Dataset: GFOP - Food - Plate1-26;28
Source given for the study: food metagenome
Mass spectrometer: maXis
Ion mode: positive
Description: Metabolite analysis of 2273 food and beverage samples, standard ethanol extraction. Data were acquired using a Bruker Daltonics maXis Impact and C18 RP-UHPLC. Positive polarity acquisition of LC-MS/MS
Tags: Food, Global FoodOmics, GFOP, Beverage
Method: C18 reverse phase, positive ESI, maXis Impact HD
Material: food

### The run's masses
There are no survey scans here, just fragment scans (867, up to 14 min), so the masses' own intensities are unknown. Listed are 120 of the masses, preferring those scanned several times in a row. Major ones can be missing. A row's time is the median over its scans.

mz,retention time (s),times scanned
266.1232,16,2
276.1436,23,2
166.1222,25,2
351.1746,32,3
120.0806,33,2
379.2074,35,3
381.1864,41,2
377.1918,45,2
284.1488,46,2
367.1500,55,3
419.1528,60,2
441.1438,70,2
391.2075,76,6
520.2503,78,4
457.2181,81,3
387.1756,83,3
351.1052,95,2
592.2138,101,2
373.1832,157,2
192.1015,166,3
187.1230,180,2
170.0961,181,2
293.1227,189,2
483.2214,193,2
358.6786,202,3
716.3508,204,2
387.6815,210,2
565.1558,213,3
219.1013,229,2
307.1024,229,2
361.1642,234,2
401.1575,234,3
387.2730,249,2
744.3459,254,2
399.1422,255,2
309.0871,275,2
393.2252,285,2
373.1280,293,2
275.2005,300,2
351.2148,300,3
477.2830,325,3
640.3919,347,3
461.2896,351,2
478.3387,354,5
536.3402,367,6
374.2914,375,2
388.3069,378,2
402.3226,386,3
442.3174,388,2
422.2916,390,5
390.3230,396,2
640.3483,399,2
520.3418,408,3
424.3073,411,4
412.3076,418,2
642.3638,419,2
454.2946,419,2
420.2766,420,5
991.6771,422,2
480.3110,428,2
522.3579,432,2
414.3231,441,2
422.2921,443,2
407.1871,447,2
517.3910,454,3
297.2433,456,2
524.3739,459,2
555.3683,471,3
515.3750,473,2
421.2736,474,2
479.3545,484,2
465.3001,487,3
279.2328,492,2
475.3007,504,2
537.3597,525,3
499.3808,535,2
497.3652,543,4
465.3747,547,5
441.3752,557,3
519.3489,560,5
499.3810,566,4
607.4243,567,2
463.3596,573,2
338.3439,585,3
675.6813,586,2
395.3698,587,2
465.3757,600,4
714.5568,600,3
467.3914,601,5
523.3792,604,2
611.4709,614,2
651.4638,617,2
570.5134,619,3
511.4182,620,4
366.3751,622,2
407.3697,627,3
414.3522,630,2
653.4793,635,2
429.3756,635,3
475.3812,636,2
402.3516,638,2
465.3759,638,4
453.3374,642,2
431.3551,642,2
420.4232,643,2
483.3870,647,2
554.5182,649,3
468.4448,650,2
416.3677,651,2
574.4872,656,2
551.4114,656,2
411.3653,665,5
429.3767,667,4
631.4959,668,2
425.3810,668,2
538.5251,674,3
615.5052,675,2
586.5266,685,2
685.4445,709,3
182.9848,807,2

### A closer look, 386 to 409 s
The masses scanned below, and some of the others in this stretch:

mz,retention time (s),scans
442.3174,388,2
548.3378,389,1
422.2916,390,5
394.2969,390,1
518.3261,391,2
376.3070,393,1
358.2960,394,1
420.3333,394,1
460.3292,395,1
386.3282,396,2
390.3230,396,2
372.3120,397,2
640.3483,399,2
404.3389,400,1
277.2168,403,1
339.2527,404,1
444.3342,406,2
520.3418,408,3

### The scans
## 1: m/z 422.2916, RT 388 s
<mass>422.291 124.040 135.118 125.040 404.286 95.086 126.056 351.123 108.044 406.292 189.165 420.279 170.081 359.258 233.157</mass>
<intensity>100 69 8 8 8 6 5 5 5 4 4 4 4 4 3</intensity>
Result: Formula candidates: C24H40NO5+ 0.64; C21H44NO5S+ 0.21. Assuming C24H40NO5+: assigned product ions: 359.258 C23H35O3+, 189.165 C14H21+, 170.081 C8H12NO3+, 135.118 C10H15+, 126.056 C6H8NO2+, 124.040 C6H6NO2+, 108.044 C6H6NO+, 95.086 C7H11+. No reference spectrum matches.

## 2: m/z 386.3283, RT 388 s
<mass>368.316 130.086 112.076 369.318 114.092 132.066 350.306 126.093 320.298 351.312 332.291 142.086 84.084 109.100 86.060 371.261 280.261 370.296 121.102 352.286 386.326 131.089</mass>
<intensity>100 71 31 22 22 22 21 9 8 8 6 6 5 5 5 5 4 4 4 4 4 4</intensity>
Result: Composition C22H44NO4+; not identified further.
Peaks: 86.060 = C4H8NO+ | 109.100 = C8H13+ | 112.076 = C6H10NO+ | 114.092 = C6H12NO+ | 121.102 = C9H13+ | 126.093 = C7H12NO+ | 130.086 = C6H12NO2+ | 132.066 = C5H10NO3+ | 142.086 = C7H12NO2+ | 280.261 = C18H34NO+ | 320.298 = C21H38NO+ | 350.306 = C22H40NO2+ | 352.286 = C21H38NO3+ | 368.316 = C22H42NO3+ | 370.296 = C21H40NO4+ | 386.326 = C22H44NO4+ precursor

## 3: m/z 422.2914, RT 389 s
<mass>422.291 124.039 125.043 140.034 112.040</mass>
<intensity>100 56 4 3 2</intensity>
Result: Formula candidates: C21H44NO5S+ 0.19. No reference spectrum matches.

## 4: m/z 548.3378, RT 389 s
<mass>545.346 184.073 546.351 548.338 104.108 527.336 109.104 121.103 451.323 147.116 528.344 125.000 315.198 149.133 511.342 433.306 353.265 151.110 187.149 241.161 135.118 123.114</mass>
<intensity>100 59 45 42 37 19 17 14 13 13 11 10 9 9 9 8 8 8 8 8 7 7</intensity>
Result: Low-mass fragments fit 149.133 C11H17+, 135.118 C10H15+, 121.103 C9H13+, 104.108 C5H14NO+. Commonly read as 104.108 (choline), though other structures fit. No confident formula. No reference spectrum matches.

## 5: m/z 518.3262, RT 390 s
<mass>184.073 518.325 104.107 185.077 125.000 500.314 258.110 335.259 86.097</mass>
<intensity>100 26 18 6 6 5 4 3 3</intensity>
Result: lysophosphatidylcholine; LPC 18:3; C26H48NO7P; [M+H]+.
Peaks: 104.107 = C5H14NO+ | 125.000 = C2H6O4P+ | 184.073 = C5H15NO4P+ | 500.314 = C26H47NO6P+ | 518.325 = C26H49NO7P+ precursor

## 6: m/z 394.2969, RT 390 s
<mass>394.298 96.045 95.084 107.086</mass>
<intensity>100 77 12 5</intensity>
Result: Tentative composition C23H40NO4+.
Peaks: 95.084 = C7H11+ | 96.045 = C5H6NO+ | 107.086 = C8H11+ | 394.298 = C23H40NO4+ precursor

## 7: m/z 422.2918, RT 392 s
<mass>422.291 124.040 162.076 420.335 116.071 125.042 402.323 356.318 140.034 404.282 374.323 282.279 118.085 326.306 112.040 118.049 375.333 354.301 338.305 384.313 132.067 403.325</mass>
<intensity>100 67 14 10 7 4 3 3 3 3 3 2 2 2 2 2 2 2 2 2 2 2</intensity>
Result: Formula candidates: C24H40NO5+ 0.79. Assuming C24H40NO5+: fragments: 404.282 C24H38NO4+, 162.076 C6H12NO4+, 140.034 C6H6NO3+, 124.040 C6H6NO2+, 116.071 C5H10NO2+. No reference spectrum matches.

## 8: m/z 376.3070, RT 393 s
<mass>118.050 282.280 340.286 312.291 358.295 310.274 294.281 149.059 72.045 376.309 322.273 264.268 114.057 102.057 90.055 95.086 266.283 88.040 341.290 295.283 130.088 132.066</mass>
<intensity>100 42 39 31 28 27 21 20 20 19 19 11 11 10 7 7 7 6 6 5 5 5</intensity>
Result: Tentative composition C20H42NO5+. Another ion of the same compound would help confirm this.
Peaks: 72.045 = C3H6NO+ | 88.040 = C3H6NO2+ | 90.055 = C3H8NO2+ | 95.086 = C7H11+ | 102.057 = C4H8NO2+ | 114.057 = C5H8NO2+ | 118.050 = C4H8NO3+ | 130.088 = C6H12NO2+ | 132.066 = C5H10NO3+ | 149.059 = C9H9O2+ | 264.268 = C18H34N+ | 266.283 = C18H36N+ | 282.280 = C18H36NO+ | 294.281 = C19H36NO+ | 310.274 = C19H36NO2+ | 312.291 = C19H38NO2+ | 322.273 = C20H36NO2+ | 340.286 = C20H38NO3+ | 358.295 = C20H40NO4+ | 376.309 = C20H42NO5+ precursor

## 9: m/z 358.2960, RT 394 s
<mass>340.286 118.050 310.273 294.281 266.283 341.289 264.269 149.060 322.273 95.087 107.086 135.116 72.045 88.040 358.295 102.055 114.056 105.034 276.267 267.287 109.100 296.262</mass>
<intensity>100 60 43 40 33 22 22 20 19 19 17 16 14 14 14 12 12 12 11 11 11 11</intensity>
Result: Composition C20H40NO4+; not identified further.
Peaks: 72.045 = C3H6NO+ | 88.040 = C3H6NO2+ | 95.087 = C7H11+ | 102.055 = C4H8NO2+ | 105.034 = C7H5O+ | 107.086 = C8H11+ | 109.100 = C8H13+ | 114.056 = C5H8NO2+ | 118.050 = C4H8NO3+ | 135.116 = C10H15+ | 149.060 = C9H9O2+ | 264.269 = C18H34N+ | 266.283 = C18H36N+ | 276.267 = C19H34N+ | 294.281 = C19H36NO+ | 296.262 = C18H34NO2+ | 310.273 = C19H36NO2+ | 322.273 = C20H36NO2+ | 340.286 = C20H38NO3+ | 358.295 = C20H40NO4+ precursor

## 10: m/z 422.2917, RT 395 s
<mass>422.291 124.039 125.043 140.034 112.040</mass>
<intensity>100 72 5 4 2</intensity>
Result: Formula candidates: C24H40NO5+ 0.57; C21H44NO5S+ 0.16. Assuming C24H40NO5+: assigned product ions: 140.034 C6H6NO3+, 124.039 C6H6NO2+. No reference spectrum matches.

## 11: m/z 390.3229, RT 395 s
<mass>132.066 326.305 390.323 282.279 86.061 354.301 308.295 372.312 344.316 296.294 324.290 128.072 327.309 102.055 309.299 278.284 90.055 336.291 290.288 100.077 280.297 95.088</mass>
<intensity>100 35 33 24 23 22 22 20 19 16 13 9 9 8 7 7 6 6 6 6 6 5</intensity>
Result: Ion C21H44NO5+, likely [M+H]+ of C21H43NO5; structure open.
Peaks: 86.061 = C4H8NO+ | 90.055 = C3H8NO2+ | 100.077 = C5H10NO+ | 102.055 = C4H8NO2+ | 128.072 = C6H10NO2+ | 132.066 = C5H10NO3+ | 278.284 = C19H36N+ | 282.279 = C18H36NO+ | 296.294 = C19H38NO+ | 308.295 = C20H38NO+ | 324.290 = C20H38NO2+ | 326.305 = C20H40NO2+ | 336.291 = C21H38NO2+ | 344.316 = C20H42NO3+ | 354.301 = C21H40NO3+ | 372.312 = C21H42NO4+ | 390.323 = C21H44NO5+ precursor
Chance of each structure for C21H43NO5 [M+H]+: CCCCCCCCCCCCCCC(O)C(O)C(CO)NC(C)C(=O)O (in silico): 18% | something else: 82%

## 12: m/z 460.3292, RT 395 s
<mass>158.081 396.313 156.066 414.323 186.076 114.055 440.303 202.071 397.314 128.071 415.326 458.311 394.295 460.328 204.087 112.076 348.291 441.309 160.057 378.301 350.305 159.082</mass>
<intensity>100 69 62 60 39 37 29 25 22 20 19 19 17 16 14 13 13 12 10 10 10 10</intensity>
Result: Ion C24H46NO7+, likely [M+H]+ of C24H45NO7; structure open.
Peaks: 112.076 = C6H10NO+ | 114.055 = C5H8NO2+ | 128.071 = C6H10NO2+ | 156.066 = C7H10NO3+ | 158.081 = C7H12NO3+ | 186.076 = C8H12NO4+ | 202.071 = C8H12NO5+ | 204.087 = C8H14NO5+ | 348.291 = C22H38NO2+ | 350.305 = C22H40NO2+ | 378.301 = C23H40NO3+ | 394.295 = C23H40NO4+ | 396.313 = C23H42NO4+ | 414.323 = C23H44NO5+ | 460.328 = C24H46NO7+ precursor

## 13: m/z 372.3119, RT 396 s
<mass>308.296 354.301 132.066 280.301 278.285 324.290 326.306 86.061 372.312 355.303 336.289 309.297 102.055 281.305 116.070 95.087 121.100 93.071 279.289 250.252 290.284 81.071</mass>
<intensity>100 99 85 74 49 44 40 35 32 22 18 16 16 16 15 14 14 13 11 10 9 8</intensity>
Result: Comes out with scan 11, and the two masses fit one molecule, C21H43NO5, as [M+H]+ there and [M+H-H2O]+ here. So this ion is probably C21H42NO4+.
Peaks: 81.071 = C6H9+ | 86.061 = C4H8NO+ | 93.071 = C7H9+ | 95.087 = C7H11+ | 102.055 = C4H8NO2+ | 116.070 = C5H10NO2+ | 121.100 = C9H13+ | 132.066 = C5H10NO3+ | 250.252 = C17H32N+ | 278.285 = C19H36N+ | 280.301 = C19H38N+ | 290.284 = C20H36N+ | 308.296 = C20H38NO+ | 324.290 = C20H38NO2+ | 326.306 = C20H40NO2+ | 336.289 = C21H38NO2+ | 354.301 = C21H40NO3+ | 372.312 = C21H42NO4+ precursor

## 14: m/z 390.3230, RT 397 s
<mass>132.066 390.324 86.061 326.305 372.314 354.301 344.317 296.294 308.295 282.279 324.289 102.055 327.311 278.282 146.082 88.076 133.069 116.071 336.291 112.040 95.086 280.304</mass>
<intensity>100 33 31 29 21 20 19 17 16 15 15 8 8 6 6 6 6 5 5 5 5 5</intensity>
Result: Ion C21H44NO5+, likely [M+H]+ of C21H43NO5; structure open.
Peaks: 86.061 = C4H8NO+ | 88.076 = C4H10NO+ | 95.086 = C7H11+ | 102.055 = C4H8NO2+ | 112.040 = C5H6NO2+ | 116.071 = C5H10NO2+ | 132.066 = C5H10NO3+ | 146.082 = C6H12NO3+ | 278.282 = C19H36N+ | 282.279 = C18H36NO+ | 296.294 = C19H38NO+ | 308.295 = C20H38NO+ | 324.289 = C20H38NO2+ | 326.305 = C20H40NO2+ | 336.291 = C21H38NO2+ | 344.317 = C20H42NO3+ | 354.301 = C21H40NO3+ | 372.314 = C21H42NO4+ | 390.324 = C21H44NO5+ precursor
Chance of each structure for C21H43NO5 [M+H]+: CCCCCCCCCCCCCCC(O)C(O)C(CO)NC(C)C(=O)O (in silico): 18% | something else: 82%

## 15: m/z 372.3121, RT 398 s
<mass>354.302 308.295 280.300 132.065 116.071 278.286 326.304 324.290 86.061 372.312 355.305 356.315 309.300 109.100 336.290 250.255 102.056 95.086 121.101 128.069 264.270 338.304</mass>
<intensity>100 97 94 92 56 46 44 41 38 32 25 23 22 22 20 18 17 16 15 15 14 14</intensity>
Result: Appears at about the same time as scan 11, and together they fit one molecule, C21H43NO5, as [M+H]+ there and [M+H-H2O]+ here. The ion is then C21H42NO4+.
Peaks: 86.061 = C4H8NO+ | 95.086 = C7H11+ | 102.056 = C4H8NO2+ | 109.100 = C8H13+ | 116.071 = C5H10NO2+ | 121.101 = C9H13+ | 128.069 = C6H10NO2+ | 132.065 = C5H10NO3+ | 250.255 = C17H32N+ | 264.270 = C18H34N+ | 278.286 = C19H36N+ | 280.300 = C19H38N+ | 308.295 = C20H38NO+ | 324.290 = C20H38NO2+ | 326.304 = C20H40NO2+ | 336.290 = C21H38NO2+ | 354.302 = C21H40NO3+ | 372.312 = C21H42NO4+ precursor

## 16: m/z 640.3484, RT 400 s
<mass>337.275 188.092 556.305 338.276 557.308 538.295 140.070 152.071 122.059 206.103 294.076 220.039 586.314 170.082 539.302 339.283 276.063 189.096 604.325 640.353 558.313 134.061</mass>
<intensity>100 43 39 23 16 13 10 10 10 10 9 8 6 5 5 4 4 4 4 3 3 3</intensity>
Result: Ion C29H55NO12P+, likely [M+H]+ of C29H54NO12P; structure open. Class: Glycerophospholipids.
Peaks: 122.059 = C7H8NO+ | 140.070 = C7H10NO2+ | 152.071 = C8H10NO2+ | 170.082 = C8H12NO3+ | 188.092 = C8H14NO4+ | 206.103 = C8H16NO5+ | 337.275 = C21H37O3+ | 556.305 = C28H47NO8P+ | 586.314 = C29H49NO9P+ | 640.353 = C29H55NO12P+ precursor
Chance of each structure for C29H54NO12P [M+H]+: CCCCCC=CCC=CCCCCCCCC(=O)OCC(O)COP(=O)(O)OCCNCC1(O)OCC(O)C(O)C1O: 44% | CCCCCC=CCC=CCCCCCCCC(=O)OC(CO)COP(=O)(O)OCCNCC1(O)OCC(O)C(O)C1O: 27% | Hexosyl LPE 18:2, CCCCCC=CCC=CCCCCCCCC(=O)OC(CO)COP(=O)(O)OCCNC1OC(CO)C(O)C(O)C1O: 6% | something else: 23%

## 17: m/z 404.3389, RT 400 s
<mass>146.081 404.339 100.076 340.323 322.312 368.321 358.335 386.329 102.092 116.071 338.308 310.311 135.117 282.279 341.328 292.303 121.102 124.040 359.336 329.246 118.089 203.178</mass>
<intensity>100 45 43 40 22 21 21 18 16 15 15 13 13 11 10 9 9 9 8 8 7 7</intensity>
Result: Tentative composition C22H46NO5+.
Peaks: 100.076 = C5H10NO+ | 102.092 = C5H12NO+ | 116.071 = C5H10NO2+ | 121.102 = C9H13+ | 124.040 = C6H6NO2+ | 135.117 = C10H15+ | 146.081 = C6H12NO3+ | 203.178 = C15H23+ | 282.279 = C18H36NO+ | 292.303 = C20H38N+ | 310.311 = C20H40NO+ | 322.312 = C21H40NO+ | 338.308 = C21H40NO2+ | 340.323 = C21H42NO2+ | 358.335 = C21H44NO3+ | 386.329 = C22H44NO4+ | 404.339 = C22H46NO5+ precursor

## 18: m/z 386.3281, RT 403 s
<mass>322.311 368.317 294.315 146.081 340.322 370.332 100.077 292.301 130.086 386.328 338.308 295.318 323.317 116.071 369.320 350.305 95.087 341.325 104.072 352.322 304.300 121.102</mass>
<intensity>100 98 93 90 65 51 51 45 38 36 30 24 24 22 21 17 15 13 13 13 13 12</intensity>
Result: Tentative composition C22H44NO4+.
Peaks: 95.087 = C7H11+ | 100.077 = C5H10NO+ | 104.072 = C4H10NO2+ | 116.071 = C5H10NO2+ | 121.102 = C9H13+ | 130.086 = C6H12NO2+ | 146.081 = C6H12NO3+ | 292.301 = C20H38N+ | 294.315 = C20H40N+ | 304.300 = C21H38N+ | 322.311 = C21H40NO+ | 338.308 = C21H40NO2+ | 340.322 = C21H42NO2+ | 350.305 = C22H40NO2+ | 368.317 = C22H42NO3+ | 386.328 = C22H44NO4+ precursor

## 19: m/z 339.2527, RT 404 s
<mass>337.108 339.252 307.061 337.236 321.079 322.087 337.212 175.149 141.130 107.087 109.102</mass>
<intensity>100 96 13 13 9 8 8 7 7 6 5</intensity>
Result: Low-mass fragments fit 109.102 C8H13+, 107.087 C8H11+. No confident formula. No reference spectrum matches.

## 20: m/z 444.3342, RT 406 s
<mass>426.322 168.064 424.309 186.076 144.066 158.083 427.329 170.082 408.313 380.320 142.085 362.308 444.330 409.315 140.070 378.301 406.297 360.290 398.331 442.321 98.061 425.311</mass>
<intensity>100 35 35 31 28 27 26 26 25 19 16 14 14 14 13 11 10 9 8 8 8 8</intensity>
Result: Composition C24H46NO6+; not identified further.
Peaks: 98.061 = C5H8NO+ | 140.070 = C7H10NO2+ | 142.085 = C7H12NO2+ | 144.066 = C6H10NO3+ | 158.083 = C7H12NO3+ | 168.064 = C8H10NO3+ | 170.082 = C8H12NO3+ | 186.076 = C8H12NO4+ | 360.290 = C23H38NO2+ | 362.308 = C23H40NO2+ | 378.301 = C23H40NO3+ | 380.320 = C23H42NO3+ | 398.331 = C23H44NO4+ | 408.313 = C24H42NO4+ | 426.322 = C24H44NO5+ | 444.330 = C24H46NO6+ precursor

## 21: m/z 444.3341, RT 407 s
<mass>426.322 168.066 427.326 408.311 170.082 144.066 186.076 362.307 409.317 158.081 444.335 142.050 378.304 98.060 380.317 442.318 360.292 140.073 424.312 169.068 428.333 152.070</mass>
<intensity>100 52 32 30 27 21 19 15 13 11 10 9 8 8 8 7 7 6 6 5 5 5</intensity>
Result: Composition C24H46NO6+; not identified further.
Peaks: 98.060 = C5H8NO+ | 142.050 = C6H8NO3+ | 144.066 = C6H10NO3+ | 152.070 = C8H10NO2+ | 158.081 = C7H12NO3+ | 168.066 = C8H10NO3+ | 170.082 = C8H12NO3+ | 186.076 = C8H12NO4+ | 360.292 = C23H38NO2+ | 362.307 = C23H40NO2+ | 378.304 = C23H40NO3+ | 380.317 = C23H42NO3+ | 408.311 = C24H42NO4+ | 426.322 = C24H44NO5+ | 444.335 = C24H46NO6+ precursor

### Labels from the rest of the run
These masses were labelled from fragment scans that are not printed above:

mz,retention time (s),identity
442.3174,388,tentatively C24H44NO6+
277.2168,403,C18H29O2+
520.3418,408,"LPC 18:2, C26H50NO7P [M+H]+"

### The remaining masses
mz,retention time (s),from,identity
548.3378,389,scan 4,unknown
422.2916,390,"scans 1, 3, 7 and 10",unknown
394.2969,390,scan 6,tentatively C23H40NO4+
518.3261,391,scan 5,"LPC 18:3, C26H48NO7P [M+H]+"
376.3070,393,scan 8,tentatively C20H42NO5+
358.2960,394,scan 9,C20H40NO4+
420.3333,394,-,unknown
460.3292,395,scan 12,probably C24H45NO7 [M+H]+
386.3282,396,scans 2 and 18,C22H44NO4+
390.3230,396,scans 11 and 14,probably C21H43NO5 [M+H]+
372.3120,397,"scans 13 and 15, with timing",probably [M+H-H2O]+ of the molecule that gives 390.3230 (C21H43NO5)
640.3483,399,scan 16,probably C29H54NO12P [M+H]+
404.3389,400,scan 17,tentatively C22H46NO5+
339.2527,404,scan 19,unknown
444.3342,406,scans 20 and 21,C24H46NO6+

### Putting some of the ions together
- At 396 s, 2 masses probably come from one molecule, C21H43NO5: 390.3230 [M+H]+ and 372.3120 [M+H-H2O]+.